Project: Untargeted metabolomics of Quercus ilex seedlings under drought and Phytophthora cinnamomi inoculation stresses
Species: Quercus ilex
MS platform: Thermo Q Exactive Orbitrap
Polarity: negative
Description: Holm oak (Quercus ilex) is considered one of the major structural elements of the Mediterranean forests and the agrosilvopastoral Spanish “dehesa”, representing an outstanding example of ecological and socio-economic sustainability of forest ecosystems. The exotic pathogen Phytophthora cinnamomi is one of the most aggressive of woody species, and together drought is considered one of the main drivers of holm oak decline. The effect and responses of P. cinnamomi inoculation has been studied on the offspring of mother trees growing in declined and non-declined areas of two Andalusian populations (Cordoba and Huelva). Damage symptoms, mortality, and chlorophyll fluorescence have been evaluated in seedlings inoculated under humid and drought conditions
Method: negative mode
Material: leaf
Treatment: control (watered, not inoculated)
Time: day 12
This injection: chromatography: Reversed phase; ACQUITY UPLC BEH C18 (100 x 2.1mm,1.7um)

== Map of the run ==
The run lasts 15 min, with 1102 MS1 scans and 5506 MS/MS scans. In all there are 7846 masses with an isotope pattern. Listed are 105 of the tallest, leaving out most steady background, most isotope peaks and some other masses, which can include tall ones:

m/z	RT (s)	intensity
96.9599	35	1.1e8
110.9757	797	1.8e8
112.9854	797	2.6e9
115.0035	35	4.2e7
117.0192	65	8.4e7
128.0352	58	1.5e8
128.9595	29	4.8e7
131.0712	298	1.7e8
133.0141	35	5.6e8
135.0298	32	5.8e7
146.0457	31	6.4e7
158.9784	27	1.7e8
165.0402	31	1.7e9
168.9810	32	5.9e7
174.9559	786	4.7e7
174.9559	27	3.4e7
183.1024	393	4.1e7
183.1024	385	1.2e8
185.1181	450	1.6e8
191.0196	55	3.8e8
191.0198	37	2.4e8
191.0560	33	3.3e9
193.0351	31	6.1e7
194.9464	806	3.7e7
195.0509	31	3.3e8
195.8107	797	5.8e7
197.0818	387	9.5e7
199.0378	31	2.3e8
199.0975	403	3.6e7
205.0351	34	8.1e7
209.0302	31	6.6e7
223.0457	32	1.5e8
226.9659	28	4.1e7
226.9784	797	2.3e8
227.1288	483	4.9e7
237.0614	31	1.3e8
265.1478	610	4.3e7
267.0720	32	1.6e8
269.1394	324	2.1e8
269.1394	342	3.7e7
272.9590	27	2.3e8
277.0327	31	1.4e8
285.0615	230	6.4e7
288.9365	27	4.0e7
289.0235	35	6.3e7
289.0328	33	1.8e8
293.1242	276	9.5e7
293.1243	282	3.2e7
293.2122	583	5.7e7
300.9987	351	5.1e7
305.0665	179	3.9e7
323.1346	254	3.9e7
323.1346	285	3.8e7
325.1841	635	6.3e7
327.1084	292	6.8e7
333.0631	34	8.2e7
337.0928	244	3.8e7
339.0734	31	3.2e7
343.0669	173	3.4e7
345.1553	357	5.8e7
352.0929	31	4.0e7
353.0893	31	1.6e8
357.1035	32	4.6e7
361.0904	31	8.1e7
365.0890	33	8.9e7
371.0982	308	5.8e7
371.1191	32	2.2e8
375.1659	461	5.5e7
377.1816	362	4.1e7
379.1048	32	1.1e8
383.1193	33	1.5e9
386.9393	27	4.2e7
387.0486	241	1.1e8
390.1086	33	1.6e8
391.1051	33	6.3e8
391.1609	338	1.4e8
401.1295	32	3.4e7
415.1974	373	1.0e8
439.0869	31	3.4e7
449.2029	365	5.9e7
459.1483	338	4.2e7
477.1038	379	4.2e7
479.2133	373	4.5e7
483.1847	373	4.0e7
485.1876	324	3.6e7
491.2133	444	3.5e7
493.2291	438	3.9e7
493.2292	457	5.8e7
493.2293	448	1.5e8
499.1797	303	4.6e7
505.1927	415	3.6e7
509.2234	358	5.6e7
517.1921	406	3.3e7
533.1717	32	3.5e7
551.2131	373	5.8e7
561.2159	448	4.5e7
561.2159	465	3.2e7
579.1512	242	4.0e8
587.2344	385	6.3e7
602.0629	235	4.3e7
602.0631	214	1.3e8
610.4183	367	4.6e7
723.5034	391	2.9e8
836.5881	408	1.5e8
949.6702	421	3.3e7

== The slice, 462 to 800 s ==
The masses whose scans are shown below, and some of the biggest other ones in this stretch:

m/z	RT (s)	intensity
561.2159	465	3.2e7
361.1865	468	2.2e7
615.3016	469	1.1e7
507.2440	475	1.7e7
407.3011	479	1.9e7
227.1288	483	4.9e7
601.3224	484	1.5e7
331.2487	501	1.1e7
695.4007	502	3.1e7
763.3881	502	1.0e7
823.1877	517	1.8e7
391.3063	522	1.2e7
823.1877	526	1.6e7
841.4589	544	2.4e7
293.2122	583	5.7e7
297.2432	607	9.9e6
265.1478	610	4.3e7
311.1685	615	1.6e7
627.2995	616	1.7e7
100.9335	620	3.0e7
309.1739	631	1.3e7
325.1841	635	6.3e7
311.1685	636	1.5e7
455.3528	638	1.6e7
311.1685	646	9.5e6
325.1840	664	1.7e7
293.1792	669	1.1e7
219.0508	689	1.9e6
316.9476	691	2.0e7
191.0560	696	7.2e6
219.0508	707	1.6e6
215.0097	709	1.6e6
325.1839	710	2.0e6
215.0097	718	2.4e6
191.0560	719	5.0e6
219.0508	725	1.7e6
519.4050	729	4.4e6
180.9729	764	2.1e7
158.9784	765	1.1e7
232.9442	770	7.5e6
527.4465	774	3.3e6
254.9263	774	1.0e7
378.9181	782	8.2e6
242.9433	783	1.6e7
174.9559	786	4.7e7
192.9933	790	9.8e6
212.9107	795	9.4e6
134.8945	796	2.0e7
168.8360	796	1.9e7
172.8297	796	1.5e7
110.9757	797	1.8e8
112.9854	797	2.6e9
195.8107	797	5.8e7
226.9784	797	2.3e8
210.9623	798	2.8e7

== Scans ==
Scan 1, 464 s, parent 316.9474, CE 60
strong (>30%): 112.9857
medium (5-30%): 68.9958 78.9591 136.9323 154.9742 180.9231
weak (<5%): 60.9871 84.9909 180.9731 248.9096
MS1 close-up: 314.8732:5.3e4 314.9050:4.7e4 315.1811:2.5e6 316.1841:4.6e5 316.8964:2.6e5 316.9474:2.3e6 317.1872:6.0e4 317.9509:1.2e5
Likely inorganic or metal-containing ion. Estimated probability 0.80.

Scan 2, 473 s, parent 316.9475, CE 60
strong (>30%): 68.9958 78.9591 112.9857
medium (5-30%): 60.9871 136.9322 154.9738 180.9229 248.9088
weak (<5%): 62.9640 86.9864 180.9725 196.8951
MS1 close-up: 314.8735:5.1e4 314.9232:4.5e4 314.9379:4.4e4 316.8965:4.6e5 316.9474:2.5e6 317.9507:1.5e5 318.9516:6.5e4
Likely inorganic or metal-containing ion. Estimated probability 0.80.

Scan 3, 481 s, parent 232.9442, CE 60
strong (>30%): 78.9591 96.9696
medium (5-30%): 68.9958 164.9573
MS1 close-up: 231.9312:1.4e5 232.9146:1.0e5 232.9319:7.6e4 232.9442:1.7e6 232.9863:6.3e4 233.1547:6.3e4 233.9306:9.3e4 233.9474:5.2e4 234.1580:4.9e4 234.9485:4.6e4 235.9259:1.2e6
Likely inorganic or metal-containing ion. Estimated probability 0.80.

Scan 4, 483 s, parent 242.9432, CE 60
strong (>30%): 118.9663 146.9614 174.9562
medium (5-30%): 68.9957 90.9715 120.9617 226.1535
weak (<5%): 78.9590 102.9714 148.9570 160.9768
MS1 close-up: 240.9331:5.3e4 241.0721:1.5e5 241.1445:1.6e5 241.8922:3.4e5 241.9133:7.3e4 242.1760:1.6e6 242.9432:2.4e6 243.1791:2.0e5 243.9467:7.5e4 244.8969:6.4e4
Likely inorganic or metal-containing ion. Estimated probability 0.80.

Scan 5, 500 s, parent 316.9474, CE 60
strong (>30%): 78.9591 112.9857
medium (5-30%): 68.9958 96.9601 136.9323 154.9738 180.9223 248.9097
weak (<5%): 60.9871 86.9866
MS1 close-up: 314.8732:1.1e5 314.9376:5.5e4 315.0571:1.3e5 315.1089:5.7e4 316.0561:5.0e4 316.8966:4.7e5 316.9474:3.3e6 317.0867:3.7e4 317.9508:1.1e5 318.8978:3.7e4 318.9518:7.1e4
Likely inorganic or metal-containing ion. Estimated probability 0.80.

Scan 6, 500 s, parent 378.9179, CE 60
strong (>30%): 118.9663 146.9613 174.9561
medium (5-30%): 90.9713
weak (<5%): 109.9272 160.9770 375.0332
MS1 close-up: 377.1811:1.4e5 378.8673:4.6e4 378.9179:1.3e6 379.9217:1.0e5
Likely inorganic or metal-containing ion. Estimated probability 0.80.

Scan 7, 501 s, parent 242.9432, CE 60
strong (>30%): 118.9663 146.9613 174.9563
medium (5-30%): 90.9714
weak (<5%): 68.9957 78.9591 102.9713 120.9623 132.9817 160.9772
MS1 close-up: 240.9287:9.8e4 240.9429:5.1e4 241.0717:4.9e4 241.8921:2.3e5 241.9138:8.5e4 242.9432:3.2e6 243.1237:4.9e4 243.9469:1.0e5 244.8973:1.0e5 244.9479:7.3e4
Likely inorganic or metal-containing ion. Estimated probability 0.80.

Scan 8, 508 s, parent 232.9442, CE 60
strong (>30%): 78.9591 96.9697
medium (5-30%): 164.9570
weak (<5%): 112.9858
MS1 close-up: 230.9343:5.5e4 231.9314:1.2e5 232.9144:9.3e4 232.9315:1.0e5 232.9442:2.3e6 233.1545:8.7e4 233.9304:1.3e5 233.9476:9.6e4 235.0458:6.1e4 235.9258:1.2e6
Likely inorganic or metal-containing ion. Estimated probability 0.80.

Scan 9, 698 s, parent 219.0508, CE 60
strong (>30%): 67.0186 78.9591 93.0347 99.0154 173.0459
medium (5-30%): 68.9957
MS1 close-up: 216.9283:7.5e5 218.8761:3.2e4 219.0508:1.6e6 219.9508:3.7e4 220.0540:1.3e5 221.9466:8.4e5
The ion is C8H11O7-. Estimated probability 0.99. Likely class: Organooxygen compounds.
Peak assignments:
- m/z 173.0459 C7H9O5- (CH2O2 lost)
- m/z 93.0347 C6H5O- (C2H6O6 lost)
- m/z 67.0186 C4H3O- (C4H8O6 lost)

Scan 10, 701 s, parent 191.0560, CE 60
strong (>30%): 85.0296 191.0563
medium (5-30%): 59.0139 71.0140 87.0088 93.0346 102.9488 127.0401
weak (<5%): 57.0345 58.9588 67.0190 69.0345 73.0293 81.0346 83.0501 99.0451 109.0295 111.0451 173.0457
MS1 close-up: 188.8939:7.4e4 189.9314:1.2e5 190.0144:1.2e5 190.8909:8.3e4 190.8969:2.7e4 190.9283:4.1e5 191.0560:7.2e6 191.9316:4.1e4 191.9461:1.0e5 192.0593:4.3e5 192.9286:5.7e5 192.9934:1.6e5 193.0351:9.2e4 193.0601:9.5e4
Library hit: Quinic acid; C7H12O6; [M-H]-; O=C(O)C1(O)CC(O)C(O)C(O)C1.
Peak assignments:
- m/z 191.0563 precursor
- m/z 173.0457 C7H9O5- (H2O lost)
- m/z 127.0401 C6H7O3- (CH2O2 + H2O lost)
- m/z 111.0451 C6H7O2- (CH4O4 lost)
- m/z 109.0295 C6H5O2-
- m/z 99.0451 C5H7O2- (C2H4O4 lost)
- m/z 93.0346 C6H5O-
- m/z 87.0088 C3H3O3- (C4H8O3 lost)
- m/z 85.0296 C4H5O2- (C3H6O4 lost)
- m/z 83.0501 C5H7O- (C2H4O5 lost)
- m/z 81.0346 C5H5O- (C2H6O5 lost)
- m/z 73.0293 C3H5O2- (C4H6O4 lost)
- m/z 71.0140 C3H3O2- (C4H8O4 lost)
- m/z 69.0345 C4H5O- (C3H6O5 lost)
- m/z 67.0190 C4H3O- (C3H8O5 lost)
- m/z 59.0139 C2H3O2- acetate or sugar cross-ring ion
- m/z 57.0345 C3H5O- (C4H6O5 lost)

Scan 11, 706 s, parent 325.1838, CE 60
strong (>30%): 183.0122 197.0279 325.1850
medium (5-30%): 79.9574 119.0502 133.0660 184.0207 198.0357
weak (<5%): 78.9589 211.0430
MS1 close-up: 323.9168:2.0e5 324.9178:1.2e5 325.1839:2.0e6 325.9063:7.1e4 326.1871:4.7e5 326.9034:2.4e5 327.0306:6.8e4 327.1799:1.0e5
Ion C18H29O3S-, likely [M-H]- of C18H30O3S; structure open. Estimated probability 0.99.
Peak assignments:
- m/z 325.1850 precursor
- m/z 211.0430 C10H11O3S- (C8H18 lost)
- m/z 198.0357 C9H10O3S-•
- m/z 197.0279 C9H9O3S- (C9H20 lost)
- m/z 183.0122 C8H7O3S- (C10H22 lost)
- m/z 133.0660 C9H9O- (C9H20O2S lost)
- m/z 119.0502 C8H7O-
Candidates for C18H30O3S [M-H]-, with the chance of each:
- 4-dodecan-3-ylbenzenesulfonic acid, CCCCCCCCCC(CC)c1ccc(S(=O)(=O)O)cc1 13%
- none of these 87%

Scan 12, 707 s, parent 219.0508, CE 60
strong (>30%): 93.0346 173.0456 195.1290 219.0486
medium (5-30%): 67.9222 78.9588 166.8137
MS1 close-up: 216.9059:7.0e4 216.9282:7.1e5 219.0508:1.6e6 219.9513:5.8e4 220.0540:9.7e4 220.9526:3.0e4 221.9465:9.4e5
The ion is C8H11O7-. Estimated probability 0.99.
Peak assignments:
- m/z 219.0486 precursor
- m/z 173.0456 C7H9O5- (CH2O2 lost)
- m/z 93.0346 C6H5O- (C2H6O6 lost)

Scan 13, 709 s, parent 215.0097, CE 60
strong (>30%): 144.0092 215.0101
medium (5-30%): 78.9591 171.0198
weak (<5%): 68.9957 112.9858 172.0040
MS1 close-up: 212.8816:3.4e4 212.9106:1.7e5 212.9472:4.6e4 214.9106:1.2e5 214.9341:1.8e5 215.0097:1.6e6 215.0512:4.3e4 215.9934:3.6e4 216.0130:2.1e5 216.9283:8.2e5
Ion C10H3N2O4-, likely [M-H]- of C10H4N2O4; structure open. Estimated probability 0.98.
Candidates for C10H4N2O4 [M-H]-, with the chance of each:
- pyrrolo[3,4-f]isoindole-1,3,5,7-tetrone, O=c1[nH]c(=O)c2cc3c(=O)[nH]c(=O)c3cc12 49%
- pyrrolo[3,4-e]isoindole-1,3,6,8-tetrone, O=c1[nH]c(=O)c2c1ccc1c(=O)[nH]c(=O)c12 11%
- 3,5-diiminofuro[3,4-f][2]benzofuran-1,7-dione, N=c1oc(=O)c2cc3c(=O)oc(=N)c3cc12 4%
- none of these 36%

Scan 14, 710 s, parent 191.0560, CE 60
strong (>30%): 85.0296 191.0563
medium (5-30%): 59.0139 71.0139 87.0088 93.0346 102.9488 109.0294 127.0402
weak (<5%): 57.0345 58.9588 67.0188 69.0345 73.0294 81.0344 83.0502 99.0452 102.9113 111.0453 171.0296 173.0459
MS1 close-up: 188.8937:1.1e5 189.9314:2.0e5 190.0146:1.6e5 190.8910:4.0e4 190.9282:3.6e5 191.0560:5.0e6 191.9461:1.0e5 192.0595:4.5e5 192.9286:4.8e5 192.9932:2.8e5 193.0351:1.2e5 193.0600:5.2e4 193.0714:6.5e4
[M-H]- of Quinic acid (C7H12O6); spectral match. O=C(O)C1(O)CC(O)C(O)C(O)C1. Belongs to Organooxygen compounds.
Peak assignments:
- m/z 191.0563 precursor
- m/z 173.0459 C7H9O5- (H2O lost)
- m/z 127.0402 C6H7O3- (CH2O2 + H2O lost)
- m/z 111.0453 C6H7O2- (CH4O4 lost)
- m/z 109.0294 C6H5O2-
- m/z 99.0452 C5H7O2- (C2H4O4 lost)
- m/z 93.0346 C6H5O-
- m/z 87.0088 C3H3O3- (C4H8O3 lost)
- m/z 85.0296 C4H5O2- (C3H6O4 lost)
- m/z 83.0502 C5H7O- (C2H4O5 lost)
- m/z 81.0344 C5H5O- (C2H6O5 lost)
- m/z 73.0294 C3H5O2- (C4H6O4 lost)
- m/z 71.0139 C3H3O2- (C4H8O4 lost)
- m/z 69.0345 C4H5O- (C3H6O5 lost)
- m/z 67.0188 C4H3O- (C3H8O5 lost)
- m/z 59.0139 C2H3O2- acetate or sugar cross-ring ion
- m/z 57.0345 C3H5O- (C4H6O5 lost)

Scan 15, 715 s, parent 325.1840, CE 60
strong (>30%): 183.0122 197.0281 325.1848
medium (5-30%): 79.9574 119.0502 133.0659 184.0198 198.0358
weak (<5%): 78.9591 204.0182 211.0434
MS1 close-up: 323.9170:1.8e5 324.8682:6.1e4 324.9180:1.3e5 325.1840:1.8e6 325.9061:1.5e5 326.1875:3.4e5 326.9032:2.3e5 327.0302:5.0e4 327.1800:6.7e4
Ion C18H29O3S-, likely [M-H]- of C18H30O3S; structure open. Estimated probability 0.99. Likely class: Benzene and substituted derivatives.
Peak assignments:
- m/z 325.1848 precursor
- m/z 211.0434 C10H11O3S- (C8H18 lost)
- m/z 198.0358 C9H10O3S-•
- m/z 197.0281 C9H9O3S- (C9H20 lost)
- m/z 183.0122 C8H7O3S- (C10H22 lost)
- m/z 133.0659 C9H9O- (C9H20O2S lost)
- m/z 119.0502 C8H7O-
Candidates for C18H30O3S [M-H]-, with the chance of each:
- 4-dodecan-3-ylbenzenesulfonic acid, CCCCCCCCCC(CC)c1ccc(S(=O)(=O)O)cc1 13%
- none of these 87%

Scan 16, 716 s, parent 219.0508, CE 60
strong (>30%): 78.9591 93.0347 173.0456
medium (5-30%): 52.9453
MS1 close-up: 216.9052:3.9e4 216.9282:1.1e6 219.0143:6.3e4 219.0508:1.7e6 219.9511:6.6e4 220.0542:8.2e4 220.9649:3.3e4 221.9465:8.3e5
The ion is C8H11O7-. Estimated probability 1.00.
Peak assignments:
- m/z 173.0456 C7H9O5- (CH2O2 lost)
- m/z 93.0347 C6H5O- (C2H6O6 lost)

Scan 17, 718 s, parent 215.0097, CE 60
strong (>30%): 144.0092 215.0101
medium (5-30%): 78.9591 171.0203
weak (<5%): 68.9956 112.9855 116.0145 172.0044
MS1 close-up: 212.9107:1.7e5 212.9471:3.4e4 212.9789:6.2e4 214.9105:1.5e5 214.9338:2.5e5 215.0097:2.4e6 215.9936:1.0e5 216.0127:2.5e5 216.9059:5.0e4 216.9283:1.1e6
Ion C10H3N2O4-, likely [M-H]- of C10H4N2O4; structure open. Estimated probability 0.98.
Candidates for C10H4N2O4 [M-H]-, with the chance of each:
- pyrrolo[3,4-f]isoindole-1,3,5,7-tetrone, O=c1[nH]c(=O)c2cc3c(=O)[nH]c(=O)c3cc12 49%
- pyrrolo[3,4-e]isoindole-1,3,6,8-tetrone, O=c1[nH]c(=O)c2c1ccc1c(=O)[nH]c(=O)c12 11%
- 3,5-diiminofuro[3,4-f][2]benzofuran-1,7-dione, N=c1oc(=O)c2cc3c(=O)oc(=N)c3cc12 4%
- none of these 36%

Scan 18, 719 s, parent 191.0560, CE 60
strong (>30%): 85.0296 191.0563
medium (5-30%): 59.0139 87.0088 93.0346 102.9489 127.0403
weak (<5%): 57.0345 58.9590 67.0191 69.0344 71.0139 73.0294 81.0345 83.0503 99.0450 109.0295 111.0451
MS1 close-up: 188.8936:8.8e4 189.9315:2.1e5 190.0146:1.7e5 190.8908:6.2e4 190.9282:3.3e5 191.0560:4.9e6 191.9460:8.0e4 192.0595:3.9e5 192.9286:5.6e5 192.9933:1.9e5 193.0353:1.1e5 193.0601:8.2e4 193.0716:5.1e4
C7H12O6, seen as [M-H]-. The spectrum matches Quinic acid, O=C(O)C1(O)CC(O)C(O)C(O)C1 (MSI level 2).
Peak assignments:
- m/z 191.0563 precursor
- m/z 127.0403 C6H7O3- (CH2O2 + H2O lost)
- m/z 111.0451 C6H7O2- (CH4O4 lost)
- m/z 109.0295 C6H5O2-
- m/z 99.0450 C5H7O2- (C2H4O4 lost)
- m/z 93.0346 C6H5O-
- m/z 87.0088 C3H3O3- (C4H8O3 lost)
- m/z 85.0296 C4H5O2- (C3H6O4 lost)
- m/z 83.0503 C5H7O- (C2H4O5 lost)
- m/z 81.0345 C5H5O- (C2H6O5 lost)
- m/z 73.0294 C3H5O2- (C4H6O4 lost)
- m/z 71.0139 C3H3O2- (C4H8O4 lost)
- m/z 69.0344 C4H5O- (C3H6O5 lost)
- m/z 67.0191 C4H3O- (C3H8O5 lost)
- m/z 59.0139 C2H3O2- acetate or sugar cross-ring ion
- m/z 57.0345 C3H5O- (C4H6O5 lost)

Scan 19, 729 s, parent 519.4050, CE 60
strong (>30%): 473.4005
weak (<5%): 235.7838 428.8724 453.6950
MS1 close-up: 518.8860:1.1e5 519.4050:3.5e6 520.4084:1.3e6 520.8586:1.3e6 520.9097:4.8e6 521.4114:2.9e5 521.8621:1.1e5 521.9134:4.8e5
The ion is C32H55O5-. Estimated probability 0.97.
Peak assignments:
- m/z 473.4005 C31H53O3- (CH2O2 lost)

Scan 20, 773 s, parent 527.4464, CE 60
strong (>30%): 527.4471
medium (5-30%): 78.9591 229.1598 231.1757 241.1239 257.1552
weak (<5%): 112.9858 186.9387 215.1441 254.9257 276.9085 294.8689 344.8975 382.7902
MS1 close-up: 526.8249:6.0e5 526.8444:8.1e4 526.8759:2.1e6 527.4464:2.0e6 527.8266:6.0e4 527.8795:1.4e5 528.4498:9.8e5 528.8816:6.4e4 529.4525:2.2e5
Ion C35H59O3-, likely [M-H]- of C35H60O3; structure open. Estimated probability 0.99.
Peak assignments:
- m/z 527.4471 precursor
- m/z 257.1552 C17H21O2-
- m/z 241.1239 C16H17O2-
- m/z 231.1757 C16H23O-
- m/z 229.1598 C16H21O-
- m/z 215.1441 C15H19O-
Candidates for C35H60O3 [M-H]-, with the chance of each:
- CCCCCCCCCCCCCCCCCCOC(=O)C=Cc1cc(C(C)(C)C)c(O)c(C(C)(C)C)c1 19%
- CCCCCCCCCCCCCCCCCCOC(=O)C=Cc1cc(C(C)(C)C)cc(C(C)(C)C)c1O 10%
- none of these 71%

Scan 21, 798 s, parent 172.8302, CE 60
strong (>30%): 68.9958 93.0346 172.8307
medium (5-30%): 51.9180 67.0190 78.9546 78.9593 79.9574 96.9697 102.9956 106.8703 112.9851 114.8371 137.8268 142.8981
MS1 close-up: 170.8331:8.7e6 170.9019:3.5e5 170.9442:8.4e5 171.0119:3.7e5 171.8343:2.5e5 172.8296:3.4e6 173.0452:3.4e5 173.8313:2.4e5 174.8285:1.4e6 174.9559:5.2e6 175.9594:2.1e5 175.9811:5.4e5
Formula: undetermined. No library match.

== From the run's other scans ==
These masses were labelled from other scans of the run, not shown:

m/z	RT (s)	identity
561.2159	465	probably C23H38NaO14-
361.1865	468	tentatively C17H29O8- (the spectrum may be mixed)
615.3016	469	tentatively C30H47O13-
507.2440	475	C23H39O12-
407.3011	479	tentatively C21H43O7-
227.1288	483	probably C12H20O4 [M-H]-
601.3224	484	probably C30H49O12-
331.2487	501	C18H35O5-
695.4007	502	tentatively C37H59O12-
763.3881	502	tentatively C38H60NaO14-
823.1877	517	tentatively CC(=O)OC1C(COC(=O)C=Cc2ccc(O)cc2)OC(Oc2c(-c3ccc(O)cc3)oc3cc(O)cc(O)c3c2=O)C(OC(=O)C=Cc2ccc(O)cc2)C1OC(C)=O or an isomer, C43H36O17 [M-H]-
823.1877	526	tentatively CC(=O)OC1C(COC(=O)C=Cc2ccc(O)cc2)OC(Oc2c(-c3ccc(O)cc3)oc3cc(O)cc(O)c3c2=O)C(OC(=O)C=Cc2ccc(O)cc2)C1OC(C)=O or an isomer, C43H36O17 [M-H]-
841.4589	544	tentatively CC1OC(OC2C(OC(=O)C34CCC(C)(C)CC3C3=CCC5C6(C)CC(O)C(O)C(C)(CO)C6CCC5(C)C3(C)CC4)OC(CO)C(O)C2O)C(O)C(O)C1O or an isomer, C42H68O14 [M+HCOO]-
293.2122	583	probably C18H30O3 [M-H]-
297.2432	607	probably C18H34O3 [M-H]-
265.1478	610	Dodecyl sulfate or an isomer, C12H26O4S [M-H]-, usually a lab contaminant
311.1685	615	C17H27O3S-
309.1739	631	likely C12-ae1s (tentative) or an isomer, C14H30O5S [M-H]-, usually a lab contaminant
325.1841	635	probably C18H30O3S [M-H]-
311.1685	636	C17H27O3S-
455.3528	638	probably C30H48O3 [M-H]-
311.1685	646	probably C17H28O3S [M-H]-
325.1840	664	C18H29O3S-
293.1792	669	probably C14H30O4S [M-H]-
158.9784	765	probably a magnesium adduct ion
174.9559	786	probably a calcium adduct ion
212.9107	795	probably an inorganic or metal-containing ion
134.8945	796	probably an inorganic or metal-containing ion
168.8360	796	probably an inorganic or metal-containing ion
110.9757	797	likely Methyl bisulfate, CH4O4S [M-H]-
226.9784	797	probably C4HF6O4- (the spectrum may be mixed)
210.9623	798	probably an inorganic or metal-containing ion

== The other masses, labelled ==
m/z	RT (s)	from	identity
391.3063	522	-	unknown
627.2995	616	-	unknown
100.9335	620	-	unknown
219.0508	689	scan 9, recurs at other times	C8H11O7- (perhaps background, or a peak's tail)
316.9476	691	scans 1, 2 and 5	probably an inorganic or metal-containing ion
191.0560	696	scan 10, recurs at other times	putatively Quinic acid, C7H12O6 [M-H]- (perhaps background, or a peak's tail)
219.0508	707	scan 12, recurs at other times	C8H11O7- (perhaps background, or a peak's tail)
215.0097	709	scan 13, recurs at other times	probably C10H4N2O4 [M-H]- (perhaps background, or a peak's tail)
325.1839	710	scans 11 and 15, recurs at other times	probably C18H30O3S [M-H]- (perhaps background, or a peak's tail)
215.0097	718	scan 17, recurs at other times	probably C10H4N2O4 [M-H]- (perhaps background, or a peak's tail)
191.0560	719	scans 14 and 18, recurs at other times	putatively Quinic acid, C7H12O6 [M-H]- (perhaps background, or a peak's tail)
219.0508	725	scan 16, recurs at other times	C8H11O7- (perhaps background, or a peak's tail)
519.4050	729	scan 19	C32H55O5-
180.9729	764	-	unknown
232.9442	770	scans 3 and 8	probably an inorganic or metal-containing ion
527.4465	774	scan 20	probably C35H60O3 [M-H]-
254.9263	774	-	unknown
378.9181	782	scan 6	probably an inorganic or metal-containing ion
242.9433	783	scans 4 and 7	probably an inorganic or metal-containing ion
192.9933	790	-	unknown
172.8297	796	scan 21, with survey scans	probably an isotope peak of 170.8331
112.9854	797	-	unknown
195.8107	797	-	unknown